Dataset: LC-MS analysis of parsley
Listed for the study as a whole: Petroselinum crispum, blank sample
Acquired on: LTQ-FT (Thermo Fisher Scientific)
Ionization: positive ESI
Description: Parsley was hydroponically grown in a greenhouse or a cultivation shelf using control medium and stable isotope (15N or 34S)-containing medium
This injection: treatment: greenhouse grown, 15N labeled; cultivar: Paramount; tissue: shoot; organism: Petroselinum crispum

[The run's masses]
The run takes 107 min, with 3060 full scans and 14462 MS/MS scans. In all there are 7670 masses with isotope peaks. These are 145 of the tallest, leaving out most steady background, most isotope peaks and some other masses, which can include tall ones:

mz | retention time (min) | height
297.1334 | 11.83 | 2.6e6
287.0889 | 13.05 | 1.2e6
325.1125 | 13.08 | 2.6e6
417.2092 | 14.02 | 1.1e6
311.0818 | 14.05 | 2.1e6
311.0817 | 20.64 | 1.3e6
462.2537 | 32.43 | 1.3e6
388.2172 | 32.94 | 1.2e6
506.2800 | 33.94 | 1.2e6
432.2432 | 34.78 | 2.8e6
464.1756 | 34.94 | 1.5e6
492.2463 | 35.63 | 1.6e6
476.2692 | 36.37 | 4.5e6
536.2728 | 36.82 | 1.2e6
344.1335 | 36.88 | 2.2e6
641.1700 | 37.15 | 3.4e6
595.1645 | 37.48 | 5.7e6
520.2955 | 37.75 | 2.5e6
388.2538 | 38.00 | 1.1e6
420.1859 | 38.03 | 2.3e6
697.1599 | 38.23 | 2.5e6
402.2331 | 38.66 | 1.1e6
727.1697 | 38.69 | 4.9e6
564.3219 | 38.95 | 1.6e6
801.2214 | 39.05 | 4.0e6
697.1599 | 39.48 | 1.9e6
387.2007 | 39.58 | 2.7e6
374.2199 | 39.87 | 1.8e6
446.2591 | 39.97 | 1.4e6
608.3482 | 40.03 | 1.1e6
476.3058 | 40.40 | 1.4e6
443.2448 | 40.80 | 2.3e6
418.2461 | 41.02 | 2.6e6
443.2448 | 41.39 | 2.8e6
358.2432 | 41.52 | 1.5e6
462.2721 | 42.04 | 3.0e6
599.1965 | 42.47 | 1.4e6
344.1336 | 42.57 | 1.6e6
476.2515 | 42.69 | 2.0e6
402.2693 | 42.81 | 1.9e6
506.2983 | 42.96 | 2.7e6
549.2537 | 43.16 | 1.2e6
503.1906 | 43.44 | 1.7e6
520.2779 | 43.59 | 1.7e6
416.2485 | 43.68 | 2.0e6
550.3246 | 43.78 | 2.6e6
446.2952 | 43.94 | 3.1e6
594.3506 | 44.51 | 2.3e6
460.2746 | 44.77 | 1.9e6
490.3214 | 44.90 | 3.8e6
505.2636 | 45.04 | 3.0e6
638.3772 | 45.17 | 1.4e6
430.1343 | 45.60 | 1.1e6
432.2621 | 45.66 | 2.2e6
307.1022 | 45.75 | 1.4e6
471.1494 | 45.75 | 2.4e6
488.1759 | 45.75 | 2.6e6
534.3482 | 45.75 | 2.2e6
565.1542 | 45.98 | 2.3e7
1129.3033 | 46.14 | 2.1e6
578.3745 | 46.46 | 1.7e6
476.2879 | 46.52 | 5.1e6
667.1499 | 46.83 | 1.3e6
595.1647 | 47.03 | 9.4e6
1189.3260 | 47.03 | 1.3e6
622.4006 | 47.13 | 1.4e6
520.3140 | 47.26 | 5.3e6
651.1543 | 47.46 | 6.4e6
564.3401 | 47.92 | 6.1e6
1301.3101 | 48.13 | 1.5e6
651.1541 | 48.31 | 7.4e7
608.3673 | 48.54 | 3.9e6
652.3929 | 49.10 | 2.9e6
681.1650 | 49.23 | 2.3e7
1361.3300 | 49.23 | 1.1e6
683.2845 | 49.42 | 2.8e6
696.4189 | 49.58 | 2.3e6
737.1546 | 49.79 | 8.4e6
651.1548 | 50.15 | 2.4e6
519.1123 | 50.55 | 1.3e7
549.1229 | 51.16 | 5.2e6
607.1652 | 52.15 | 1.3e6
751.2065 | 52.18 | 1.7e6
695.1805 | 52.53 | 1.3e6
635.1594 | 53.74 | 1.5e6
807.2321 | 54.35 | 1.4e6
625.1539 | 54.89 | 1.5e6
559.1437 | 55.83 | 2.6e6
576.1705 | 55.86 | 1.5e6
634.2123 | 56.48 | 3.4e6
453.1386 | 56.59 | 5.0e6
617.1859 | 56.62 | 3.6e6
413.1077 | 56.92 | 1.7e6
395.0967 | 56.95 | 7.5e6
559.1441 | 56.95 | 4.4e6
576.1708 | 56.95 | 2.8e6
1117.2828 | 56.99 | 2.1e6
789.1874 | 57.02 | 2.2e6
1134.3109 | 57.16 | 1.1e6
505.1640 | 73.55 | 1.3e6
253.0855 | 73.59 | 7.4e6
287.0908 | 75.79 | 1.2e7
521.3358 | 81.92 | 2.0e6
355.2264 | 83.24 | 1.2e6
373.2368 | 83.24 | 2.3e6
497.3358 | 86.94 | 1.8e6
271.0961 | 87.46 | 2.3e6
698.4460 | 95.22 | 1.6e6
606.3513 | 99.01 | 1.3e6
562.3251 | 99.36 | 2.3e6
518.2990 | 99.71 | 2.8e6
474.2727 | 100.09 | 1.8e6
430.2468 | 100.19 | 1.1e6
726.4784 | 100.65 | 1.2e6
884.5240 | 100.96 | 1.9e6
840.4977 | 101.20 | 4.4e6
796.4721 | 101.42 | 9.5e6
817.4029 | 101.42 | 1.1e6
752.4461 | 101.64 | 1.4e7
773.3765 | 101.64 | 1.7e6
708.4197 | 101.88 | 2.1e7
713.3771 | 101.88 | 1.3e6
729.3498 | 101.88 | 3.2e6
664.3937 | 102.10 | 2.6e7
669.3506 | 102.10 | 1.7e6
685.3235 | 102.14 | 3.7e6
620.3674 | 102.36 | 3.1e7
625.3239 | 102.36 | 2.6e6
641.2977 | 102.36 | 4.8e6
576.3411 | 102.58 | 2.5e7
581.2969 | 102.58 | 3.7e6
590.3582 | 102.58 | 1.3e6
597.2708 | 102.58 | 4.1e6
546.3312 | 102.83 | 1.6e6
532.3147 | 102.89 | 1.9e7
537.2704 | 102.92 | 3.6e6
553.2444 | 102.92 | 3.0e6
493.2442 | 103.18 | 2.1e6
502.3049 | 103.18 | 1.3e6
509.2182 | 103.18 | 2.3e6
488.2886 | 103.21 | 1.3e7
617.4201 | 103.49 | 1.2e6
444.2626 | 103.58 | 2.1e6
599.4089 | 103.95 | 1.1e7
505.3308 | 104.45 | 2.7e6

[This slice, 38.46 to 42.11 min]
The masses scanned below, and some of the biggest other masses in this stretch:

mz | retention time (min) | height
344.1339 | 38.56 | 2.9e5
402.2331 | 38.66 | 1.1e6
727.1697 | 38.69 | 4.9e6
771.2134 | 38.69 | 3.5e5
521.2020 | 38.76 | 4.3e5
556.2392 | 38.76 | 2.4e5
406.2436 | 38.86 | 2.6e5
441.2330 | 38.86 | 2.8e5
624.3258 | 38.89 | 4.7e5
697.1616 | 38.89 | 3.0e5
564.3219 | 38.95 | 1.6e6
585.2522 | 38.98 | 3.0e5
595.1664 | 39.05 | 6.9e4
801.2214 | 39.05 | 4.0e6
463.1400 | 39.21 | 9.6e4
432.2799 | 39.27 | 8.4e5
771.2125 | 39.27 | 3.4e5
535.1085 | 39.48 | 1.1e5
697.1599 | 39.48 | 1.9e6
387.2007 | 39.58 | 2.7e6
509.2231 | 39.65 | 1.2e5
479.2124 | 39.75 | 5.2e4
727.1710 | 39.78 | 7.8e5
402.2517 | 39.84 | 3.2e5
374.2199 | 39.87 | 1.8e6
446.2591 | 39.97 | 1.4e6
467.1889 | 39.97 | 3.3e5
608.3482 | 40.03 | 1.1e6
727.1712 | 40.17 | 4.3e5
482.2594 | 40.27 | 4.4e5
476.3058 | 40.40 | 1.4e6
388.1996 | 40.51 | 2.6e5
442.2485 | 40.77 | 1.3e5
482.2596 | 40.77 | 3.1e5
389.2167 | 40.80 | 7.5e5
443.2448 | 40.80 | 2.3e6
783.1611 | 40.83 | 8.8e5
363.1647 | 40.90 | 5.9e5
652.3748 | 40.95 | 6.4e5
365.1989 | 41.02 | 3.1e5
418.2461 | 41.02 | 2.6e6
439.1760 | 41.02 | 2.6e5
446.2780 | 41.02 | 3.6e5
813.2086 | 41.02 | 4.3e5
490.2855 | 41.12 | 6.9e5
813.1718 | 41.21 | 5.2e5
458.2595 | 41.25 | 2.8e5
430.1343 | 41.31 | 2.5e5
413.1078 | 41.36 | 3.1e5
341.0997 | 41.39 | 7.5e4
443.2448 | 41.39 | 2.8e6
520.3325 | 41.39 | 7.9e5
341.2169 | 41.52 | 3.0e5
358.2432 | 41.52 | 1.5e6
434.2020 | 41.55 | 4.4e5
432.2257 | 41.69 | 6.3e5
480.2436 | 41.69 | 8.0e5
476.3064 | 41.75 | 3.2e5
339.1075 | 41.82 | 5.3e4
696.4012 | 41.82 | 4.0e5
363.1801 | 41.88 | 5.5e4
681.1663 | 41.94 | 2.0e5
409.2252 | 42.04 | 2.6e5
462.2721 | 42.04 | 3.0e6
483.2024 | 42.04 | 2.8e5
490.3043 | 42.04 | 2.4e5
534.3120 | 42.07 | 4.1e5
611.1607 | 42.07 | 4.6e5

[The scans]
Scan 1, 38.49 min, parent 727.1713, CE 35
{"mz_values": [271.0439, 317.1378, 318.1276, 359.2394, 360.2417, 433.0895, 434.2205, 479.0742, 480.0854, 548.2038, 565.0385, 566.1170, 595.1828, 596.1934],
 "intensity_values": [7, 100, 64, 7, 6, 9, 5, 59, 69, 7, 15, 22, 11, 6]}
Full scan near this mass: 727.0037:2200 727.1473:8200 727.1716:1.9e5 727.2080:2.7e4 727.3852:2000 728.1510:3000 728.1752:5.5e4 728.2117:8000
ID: No annotation.

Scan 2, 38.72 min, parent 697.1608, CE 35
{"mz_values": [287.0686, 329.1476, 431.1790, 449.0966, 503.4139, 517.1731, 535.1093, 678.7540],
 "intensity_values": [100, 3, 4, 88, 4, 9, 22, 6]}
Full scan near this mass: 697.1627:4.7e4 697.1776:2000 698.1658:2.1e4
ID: Best ion formula, uncertain: C30H33O19+. This scan alone may not settle the call.

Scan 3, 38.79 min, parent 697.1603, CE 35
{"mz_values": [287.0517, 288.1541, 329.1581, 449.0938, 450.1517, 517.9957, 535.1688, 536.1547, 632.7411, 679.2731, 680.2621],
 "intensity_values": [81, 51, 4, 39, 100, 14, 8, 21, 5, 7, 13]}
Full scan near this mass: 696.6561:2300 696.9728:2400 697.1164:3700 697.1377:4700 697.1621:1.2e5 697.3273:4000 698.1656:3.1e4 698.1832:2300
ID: Best ion formula, uncertain: C30H33O19+. Confidence 0.57.
Fragment ions:
329.1581 C16H25O7+
449.0938 C17H21O14+
450.1517 C22H26O10+•
536.1547 C25H28O13+•
Candidates for C30H33O19 [M]+, with the chance of each:
Cyanidin 3-O-(6''-malonyl-3''-glucosyl-glucoside), O=C(O)CC(=O)OCC1OC(Oc2cc3c(O)cc(O)cc3[o+]c2-c2ccc(O)c(O)c2)C(O)C(OC2OC(CO)C(O)C(O)C2O)C1O (0.13)
other (0.87)

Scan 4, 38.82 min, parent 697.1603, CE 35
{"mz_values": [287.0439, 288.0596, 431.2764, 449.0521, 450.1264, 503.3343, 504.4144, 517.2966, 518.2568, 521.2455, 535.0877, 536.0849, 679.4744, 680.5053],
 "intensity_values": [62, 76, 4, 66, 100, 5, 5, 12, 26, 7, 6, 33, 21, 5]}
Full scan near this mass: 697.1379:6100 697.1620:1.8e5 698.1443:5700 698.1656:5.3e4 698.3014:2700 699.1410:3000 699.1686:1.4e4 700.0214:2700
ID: Best ion formula, uncertain: C30H33O19+. This scan alone may not settle the call. Some main peaks are unassigned, so the spectrum may be mixed.

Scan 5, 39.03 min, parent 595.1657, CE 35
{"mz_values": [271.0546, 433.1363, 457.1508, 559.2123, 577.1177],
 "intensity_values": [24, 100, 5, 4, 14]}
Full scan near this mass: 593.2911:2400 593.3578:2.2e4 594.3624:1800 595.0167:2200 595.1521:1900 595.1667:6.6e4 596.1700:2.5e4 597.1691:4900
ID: Best ion formula, uncertain: C27H31O15+.

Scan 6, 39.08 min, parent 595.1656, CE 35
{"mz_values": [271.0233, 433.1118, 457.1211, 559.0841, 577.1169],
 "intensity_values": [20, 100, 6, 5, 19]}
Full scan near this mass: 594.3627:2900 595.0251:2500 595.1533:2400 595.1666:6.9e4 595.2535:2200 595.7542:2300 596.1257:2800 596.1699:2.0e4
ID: Composition C27H31O15+; not identified further. Confidence 0.95.
Fragment ions:
433.1118 C21H21O10+

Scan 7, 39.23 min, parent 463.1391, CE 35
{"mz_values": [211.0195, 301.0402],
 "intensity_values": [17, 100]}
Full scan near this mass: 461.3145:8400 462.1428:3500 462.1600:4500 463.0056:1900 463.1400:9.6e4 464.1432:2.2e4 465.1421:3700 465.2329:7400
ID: Unknown.

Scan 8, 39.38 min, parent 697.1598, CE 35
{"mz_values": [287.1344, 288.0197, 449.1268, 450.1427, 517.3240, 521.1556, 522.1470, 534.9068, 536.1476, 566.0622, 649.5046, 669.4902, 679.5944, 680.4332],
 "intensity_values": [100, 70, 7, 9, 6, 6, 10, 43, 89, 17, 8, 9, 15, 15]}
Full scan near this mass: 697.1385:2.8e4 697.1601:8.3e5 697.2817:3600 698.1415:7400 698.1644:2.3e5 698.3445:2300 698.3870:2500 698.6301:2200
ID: Tentative formulas, best first: C24H34N4O18P+, score 0.08.

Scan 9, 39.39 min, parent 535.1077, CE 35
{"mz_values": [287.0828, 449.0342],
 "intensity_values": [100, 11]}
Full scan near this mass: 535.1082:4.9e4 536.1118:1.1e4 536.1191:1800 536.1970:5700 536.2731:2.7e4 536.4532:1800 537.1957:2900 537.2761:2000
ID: Best ion formula, uncertain: C24H23O14+. This scan alone may not settle the call.

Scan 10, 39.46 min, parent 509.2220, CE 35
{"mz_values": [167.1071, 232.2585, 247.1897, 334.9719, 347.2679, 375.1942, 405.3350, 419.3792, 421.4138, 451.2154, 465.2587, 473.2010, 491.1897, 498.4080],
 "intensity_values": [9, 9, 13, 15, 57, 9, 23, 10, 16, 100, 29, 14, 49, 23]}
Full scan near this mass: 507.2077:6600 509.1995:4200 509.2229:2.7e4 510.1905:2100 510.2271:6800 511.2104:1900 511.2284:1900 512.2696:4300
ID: Neutral losses: 2 H2O to 473.2010.

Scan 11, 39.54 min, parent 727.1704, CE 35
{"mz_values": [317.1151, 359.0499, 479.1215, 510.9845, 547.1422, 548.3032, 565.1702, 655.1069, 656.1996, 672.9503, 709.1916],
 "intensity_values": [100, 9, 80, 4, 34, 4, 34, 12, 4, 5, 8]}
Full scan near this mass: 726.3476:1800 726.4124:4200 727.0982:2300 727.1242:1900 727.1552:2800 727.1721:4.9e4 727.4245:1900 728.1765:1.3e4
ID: Tentative formulas, best first: C25H36N4O19P+, score 0.11.

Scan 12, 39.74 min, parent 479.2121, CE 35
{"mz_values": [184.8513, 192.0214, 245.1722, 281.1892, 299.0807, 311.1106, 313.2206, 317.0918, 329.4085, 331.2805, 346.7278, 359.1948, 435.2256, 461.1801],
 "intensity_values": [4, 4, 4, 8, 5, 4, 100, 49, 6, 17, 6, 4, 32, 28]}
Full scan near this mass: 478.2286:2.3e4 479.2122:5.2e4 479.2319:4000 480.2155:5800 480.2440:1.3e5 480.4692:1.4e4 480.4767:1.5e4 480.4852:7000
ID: Unassigned.

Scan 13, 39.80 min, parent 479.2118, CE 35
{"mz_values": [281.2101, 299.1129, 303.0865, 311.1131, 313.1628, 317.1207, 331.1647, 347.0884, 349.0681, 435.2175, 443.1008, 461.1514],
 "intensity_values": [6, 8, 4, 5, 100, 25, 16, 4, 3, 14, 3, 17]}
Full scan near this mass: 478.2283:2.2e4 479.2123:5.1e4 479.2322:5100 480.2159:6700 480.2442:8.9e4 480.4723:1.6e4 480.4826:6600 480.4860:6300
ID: Not annotated.

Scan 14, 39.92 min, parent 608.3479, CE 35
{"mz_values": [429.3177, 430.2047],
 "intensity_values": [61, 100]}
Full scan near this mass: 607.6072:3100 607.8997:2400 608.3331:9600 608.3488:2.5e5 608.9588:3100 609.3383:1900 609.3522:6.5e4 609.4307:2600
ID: Unknown.

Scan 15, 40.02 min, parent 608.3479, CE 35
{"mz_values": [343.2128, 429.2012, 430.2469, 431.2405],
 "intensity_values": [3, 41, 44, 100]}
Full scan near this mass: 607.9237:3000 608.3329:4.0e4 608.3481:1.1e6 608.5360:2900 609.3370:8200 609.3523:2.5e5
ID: No confident match or formula.

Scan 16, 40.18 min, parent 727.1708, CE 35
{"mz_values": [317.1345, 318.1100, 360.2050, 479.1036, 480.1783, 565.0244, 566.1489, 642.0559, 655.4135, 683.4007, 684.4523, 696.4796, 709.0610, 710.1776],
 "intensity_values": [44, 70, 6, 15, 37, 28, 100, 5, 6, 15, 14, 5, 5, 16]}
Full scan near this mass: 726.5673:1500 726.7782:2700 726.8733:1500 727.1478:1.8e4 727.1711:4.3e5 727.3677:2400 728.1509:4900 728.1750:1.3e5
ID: Tentative formulas, best first: C25H36N4O19P+, score 0.15.

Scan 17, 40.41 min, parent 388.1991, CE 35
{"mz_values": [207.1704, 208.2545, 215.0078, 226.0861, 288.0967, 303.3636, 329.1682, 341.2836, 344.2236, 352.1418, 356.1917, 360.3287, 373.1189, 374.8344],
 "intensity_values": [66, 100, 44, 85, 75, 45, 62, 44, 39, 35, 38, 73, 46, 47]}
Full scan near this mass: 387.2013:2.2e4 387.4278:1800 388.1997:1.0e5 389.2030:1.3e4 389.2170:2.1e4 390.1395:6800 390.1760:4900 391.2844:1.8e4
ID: Not annotated.

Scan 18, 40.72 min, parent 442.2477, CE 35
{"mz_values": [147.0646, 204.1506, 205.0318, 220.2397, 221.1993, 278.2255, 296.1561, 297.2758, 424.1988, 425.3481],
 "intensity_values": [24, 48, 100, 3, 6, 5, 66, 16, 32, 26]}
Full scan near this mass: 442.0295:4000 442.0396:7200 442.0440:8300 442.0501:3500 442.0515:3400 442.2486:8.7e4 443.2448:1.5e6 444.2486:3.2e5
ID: Unassigned.

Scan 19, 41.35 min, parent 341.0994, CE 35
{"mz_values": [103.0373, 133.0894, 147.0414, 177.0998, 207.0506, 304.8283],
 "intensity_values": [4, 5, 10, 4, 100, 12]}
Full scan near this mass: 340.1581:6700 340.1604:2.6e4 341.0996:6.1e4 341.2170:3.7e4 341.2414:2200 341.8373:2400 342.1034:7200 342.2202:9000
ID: No annotation.

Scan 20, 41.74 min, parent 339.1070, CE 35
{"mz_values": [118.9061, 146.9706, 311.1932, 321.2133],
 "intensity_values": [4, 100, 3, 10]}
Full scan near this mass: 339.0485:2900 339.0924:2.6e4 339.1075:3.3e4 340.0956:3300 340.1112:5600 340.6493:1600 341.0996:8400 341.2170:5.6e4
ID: Best ion formula, uncertain: C16H19O8+. This scan alone may not settle the call. Some main peaks are unassigned, so the spectrum may be mixed.

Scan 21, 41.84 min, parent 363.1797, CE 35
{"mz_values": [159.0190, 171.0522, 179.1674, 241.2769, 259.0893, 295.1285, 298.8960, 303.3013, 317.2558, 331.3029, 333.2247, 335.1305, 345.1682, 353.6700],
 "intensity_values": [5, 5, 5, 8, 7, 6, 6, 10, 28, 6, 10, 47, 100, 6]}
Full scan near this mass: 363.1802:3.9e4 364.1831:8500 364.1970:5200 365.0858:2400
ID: Best ion formula, uncertain: C20H27O6+. Confidence 0.85.
Fragment ions:
345.1682 C20H25O5+ (H2O lost)

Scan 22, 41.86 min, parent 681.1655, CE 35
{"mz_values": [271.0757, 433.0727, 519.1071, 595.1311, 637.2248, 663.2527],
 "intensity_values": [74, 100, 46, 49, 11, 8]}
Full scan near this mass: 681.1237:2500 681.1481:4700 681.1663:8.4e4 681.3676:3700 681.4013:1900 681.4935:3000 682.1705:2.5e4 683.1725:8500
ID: Best ion formula, uncertain: C30H33O18+. This scan alone may not settle the call.

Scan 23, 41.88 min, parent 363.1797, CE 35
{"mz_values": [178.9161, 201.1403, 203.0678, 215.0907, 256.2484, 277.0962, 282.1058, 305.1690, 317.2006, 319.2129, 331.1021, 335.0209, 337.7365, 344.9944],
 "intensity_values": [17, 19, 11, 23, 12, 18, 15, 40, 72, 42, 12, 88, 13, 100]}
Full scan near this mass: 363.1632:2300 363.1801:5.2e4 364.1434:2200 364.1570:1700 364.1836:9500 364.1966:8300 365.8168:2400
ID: Best ion formula, uncertain: C20H27O6+. This scan alone may not settle the call. Some main peaks are unassigned, so the spectrum may be mixed.

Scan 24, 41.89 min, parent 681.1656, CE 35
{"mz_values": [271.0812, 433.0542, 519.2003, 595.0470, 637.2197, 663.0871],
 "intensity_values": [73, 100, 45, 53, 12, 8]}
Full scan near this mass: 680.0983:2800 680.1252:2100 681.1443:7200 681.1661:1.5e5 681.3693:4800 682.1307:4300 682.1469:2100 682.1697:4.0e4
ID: Best ion formula, uncertain: C30H33O18+. This scan alone may not settle the call. Some main peaks are unassigned, so the spectrum may be mixed.

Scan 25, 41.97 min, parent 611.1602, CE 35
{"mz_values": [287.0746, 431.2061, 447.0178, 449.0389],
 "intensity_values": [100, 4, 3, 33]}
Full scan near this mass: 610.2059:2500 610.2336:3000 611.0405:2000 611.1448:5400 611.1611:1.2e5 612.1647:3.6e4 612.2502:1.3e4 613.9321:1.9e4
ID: Best ion formula, uncertain: C27H31O16+. This scan alone may not settle the call.

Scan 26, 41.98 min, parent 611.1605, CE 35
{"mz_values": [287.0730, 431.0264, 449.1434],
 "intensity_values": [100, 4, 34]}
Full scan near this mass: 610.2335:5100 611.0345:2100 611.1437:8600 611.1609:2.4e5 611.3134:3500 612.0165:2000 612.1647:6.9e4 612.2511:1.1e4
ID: Composition C27H31O16+; not identified further. This scan alone may not settle the call.

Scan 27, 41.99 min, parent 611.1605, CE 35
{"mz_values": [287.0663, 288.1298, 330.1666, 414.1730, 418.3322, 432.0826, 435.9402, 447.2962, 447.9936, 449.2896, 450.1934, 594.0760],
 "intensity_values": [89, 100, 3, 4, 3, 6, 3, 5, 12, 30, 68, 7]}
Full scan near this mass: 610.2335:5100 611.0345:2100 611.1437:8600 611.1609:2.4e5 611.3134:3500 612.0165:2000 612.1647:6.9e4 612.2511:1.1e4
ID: Composition C27H31O16+; not identified further. This scan alone may not settle the call. Some main peaks are unassigned, so the spectrum may be mixed.

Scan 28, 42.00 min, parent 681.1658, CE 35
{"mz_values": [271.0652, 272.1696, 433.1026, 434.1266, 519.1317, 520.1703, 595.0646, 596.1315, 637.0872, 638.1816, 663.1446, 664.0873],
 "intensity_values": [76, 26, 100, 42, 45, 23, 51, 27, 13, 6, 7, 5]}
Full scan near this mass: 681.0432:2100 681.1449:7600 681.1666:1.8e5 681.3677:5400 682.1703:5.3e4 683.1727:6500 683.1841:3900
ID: Best ion formula, uncertain: C30H33O18+.

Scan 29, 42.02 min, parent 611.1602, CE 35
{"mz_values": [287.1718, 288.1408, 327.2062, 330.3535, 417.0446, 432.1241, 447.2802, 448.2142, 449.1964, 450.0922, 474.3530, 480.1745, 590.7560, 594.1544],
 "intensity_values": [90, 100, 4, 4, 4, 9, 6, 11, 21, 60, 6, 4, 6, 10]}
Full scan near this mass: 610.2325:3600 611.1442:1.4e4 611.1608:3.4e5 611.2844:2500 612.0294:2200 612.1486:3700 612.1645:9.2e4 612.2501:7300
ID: Composition C27H31O16+; not identified further. This scan alone may not settle the call. Some main peaks are unassigned, so the spectrum may be mixed.

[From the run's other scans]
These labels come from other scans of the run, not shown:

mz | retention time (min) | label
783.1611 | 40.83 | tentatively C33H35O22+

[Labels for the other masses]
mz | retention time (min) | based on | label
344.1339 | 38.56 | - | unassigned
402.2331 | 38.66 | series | probably an ethoxylated polymer, in a series 44.026 Da apart in neutral mass
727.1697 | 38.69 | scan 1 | unassigned
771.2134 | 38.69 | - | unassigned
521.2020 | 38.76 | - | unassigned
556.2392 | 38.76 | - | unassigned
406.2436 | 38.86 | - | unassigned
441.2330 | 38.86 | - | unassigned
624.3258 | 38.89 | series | probably an ethoxylated polymer, in a series 44.026 Da apart in neutral mass
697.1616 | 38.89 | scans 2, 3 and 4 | tentatively C30H33O19+
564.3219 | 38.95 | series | probably an ethoxylated polymer, in a series 44.026 Da apart in neutral mass
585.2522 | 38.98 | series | probably an ethoxylated polymer, in a series 44.026 Da apart in neutral mass
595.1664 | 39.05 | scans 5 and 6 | tentatively C27H31O15+
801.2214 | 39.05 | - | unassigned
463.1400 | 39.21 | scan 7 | unassigned
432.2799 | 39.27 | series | probably an ethoxylated polymer, in a series 44.026 Da apart in neutral mass
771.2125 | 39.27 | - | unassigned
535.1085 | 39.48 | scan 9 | tentatively C24H23O14+
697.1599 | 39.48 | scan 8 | unassigned
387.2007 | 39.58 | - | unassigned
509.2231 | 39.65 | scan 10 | unassigned
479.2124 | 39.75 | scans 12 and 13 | unassigned
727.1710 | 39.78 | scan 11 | unassigned
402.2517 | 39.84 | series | probably an ethoxylated polymer, in a series 44.026 Da apart in neutral mass
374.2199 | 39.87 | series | probably an ethoxylated polymer, in a series 44.026 Da apart in neutral mass
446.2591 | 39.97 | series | probably an ethoxylated polymer, in a series 44.026 Da apart in neutral mass
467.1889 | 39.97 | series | probably an ethoxylated polymer, in a series 44.026 Da apart in neutral mass
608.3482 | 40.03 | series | probably an ethoxylated polymer, in a series 44.026 Da apart in neutral mass
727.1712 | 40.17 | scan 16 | unassigned
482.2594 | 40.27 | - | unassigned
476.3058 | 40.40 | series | probably an ethoxylated polymer, in a series 44.026 Da apart in neutral mass
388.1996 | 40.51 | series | probably an ethoxylated polymer, in a series 44.026 Da apart in neutral mass
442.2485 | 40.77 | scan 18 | unassigned
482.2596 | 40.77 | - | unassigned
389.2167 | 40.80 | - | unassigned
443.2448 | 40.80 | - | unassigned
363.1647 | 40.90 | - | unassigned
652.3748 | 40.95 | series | probably an ethoxylated polymer, in a series 44.026 Da apart in neutral mass
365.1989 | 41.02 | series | probably an ethoxylated polymer, in a series 44.026 Da apart in neutral mass
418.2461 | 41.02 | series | probably an ethoxylated polymer, in a series 44.026 Da apart in neutral mass
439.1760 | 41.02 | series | probably an ethoxylated polymer, in a series 44.026 Da apart in neutral mass
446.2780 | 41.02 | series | probably an ethoxylated polymer, in a series 44.026 Da apart in neutral mass
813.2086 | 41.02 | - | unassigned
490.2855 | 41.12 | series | probably an ethoxylated polymer, in a series 44.026 Da apart in neutral mass
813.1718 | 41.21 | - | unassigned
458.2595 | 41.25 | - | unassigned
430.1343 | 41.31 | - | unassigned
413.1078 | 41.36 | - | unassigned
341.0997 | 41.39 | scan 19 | unassigned
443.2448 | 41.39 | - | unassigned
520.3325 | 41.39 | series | probably an ethoxylated polymer, in a series 44.026 Da apart in neutral mass
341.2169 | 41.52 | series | probably an ethoxylated polymer, in a series 44.026 Da apart in neutral mass
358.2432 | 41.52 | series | probably an ethoxylated polymer, in a series 44.026 Da apart in neutral mass
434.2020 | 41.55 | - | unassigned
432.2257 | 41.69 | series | probably an ethoxylated polymer, in a series 44.026 Da apart in neutral mass
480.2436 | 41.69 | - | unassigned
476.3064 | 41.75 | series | probably an ethoxylated polymer, in a series 44.026 Da apart in neutral mass
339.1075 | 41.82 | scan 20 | tentatively C16H19O8+ (the spectrum may be mixed)
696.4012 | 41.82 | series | probably an ethoxylated polymer, in a series 44.026 Da apart in neutral mass
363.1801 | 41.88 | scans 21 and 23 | tentatively C20H27O6+
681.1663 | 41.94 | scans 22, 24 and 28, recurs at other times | tentatively C30H33O18+ (perhaps background, or a peak's tail)
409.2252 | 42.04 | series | probably an ethoxylated polymer, in a series 44.026 Da apart in neutral mass
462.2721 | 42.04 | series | probably an ethoxylated polymer, in a series 44.026 Da apart in neutral mass
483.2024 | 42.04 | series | probably an ethoxylated polymer, in a series 44.026 Da apart in neutral mass
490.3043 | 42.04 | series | probably an ethoxylated polymer, in a series 44.026 Da apart in neutral mass
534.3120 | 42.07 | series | probably an ethoxylated polymer, in a series 44.026 Da apart in neutral mass
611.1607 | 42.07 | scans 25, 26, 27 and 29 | tentatively C27H31O16+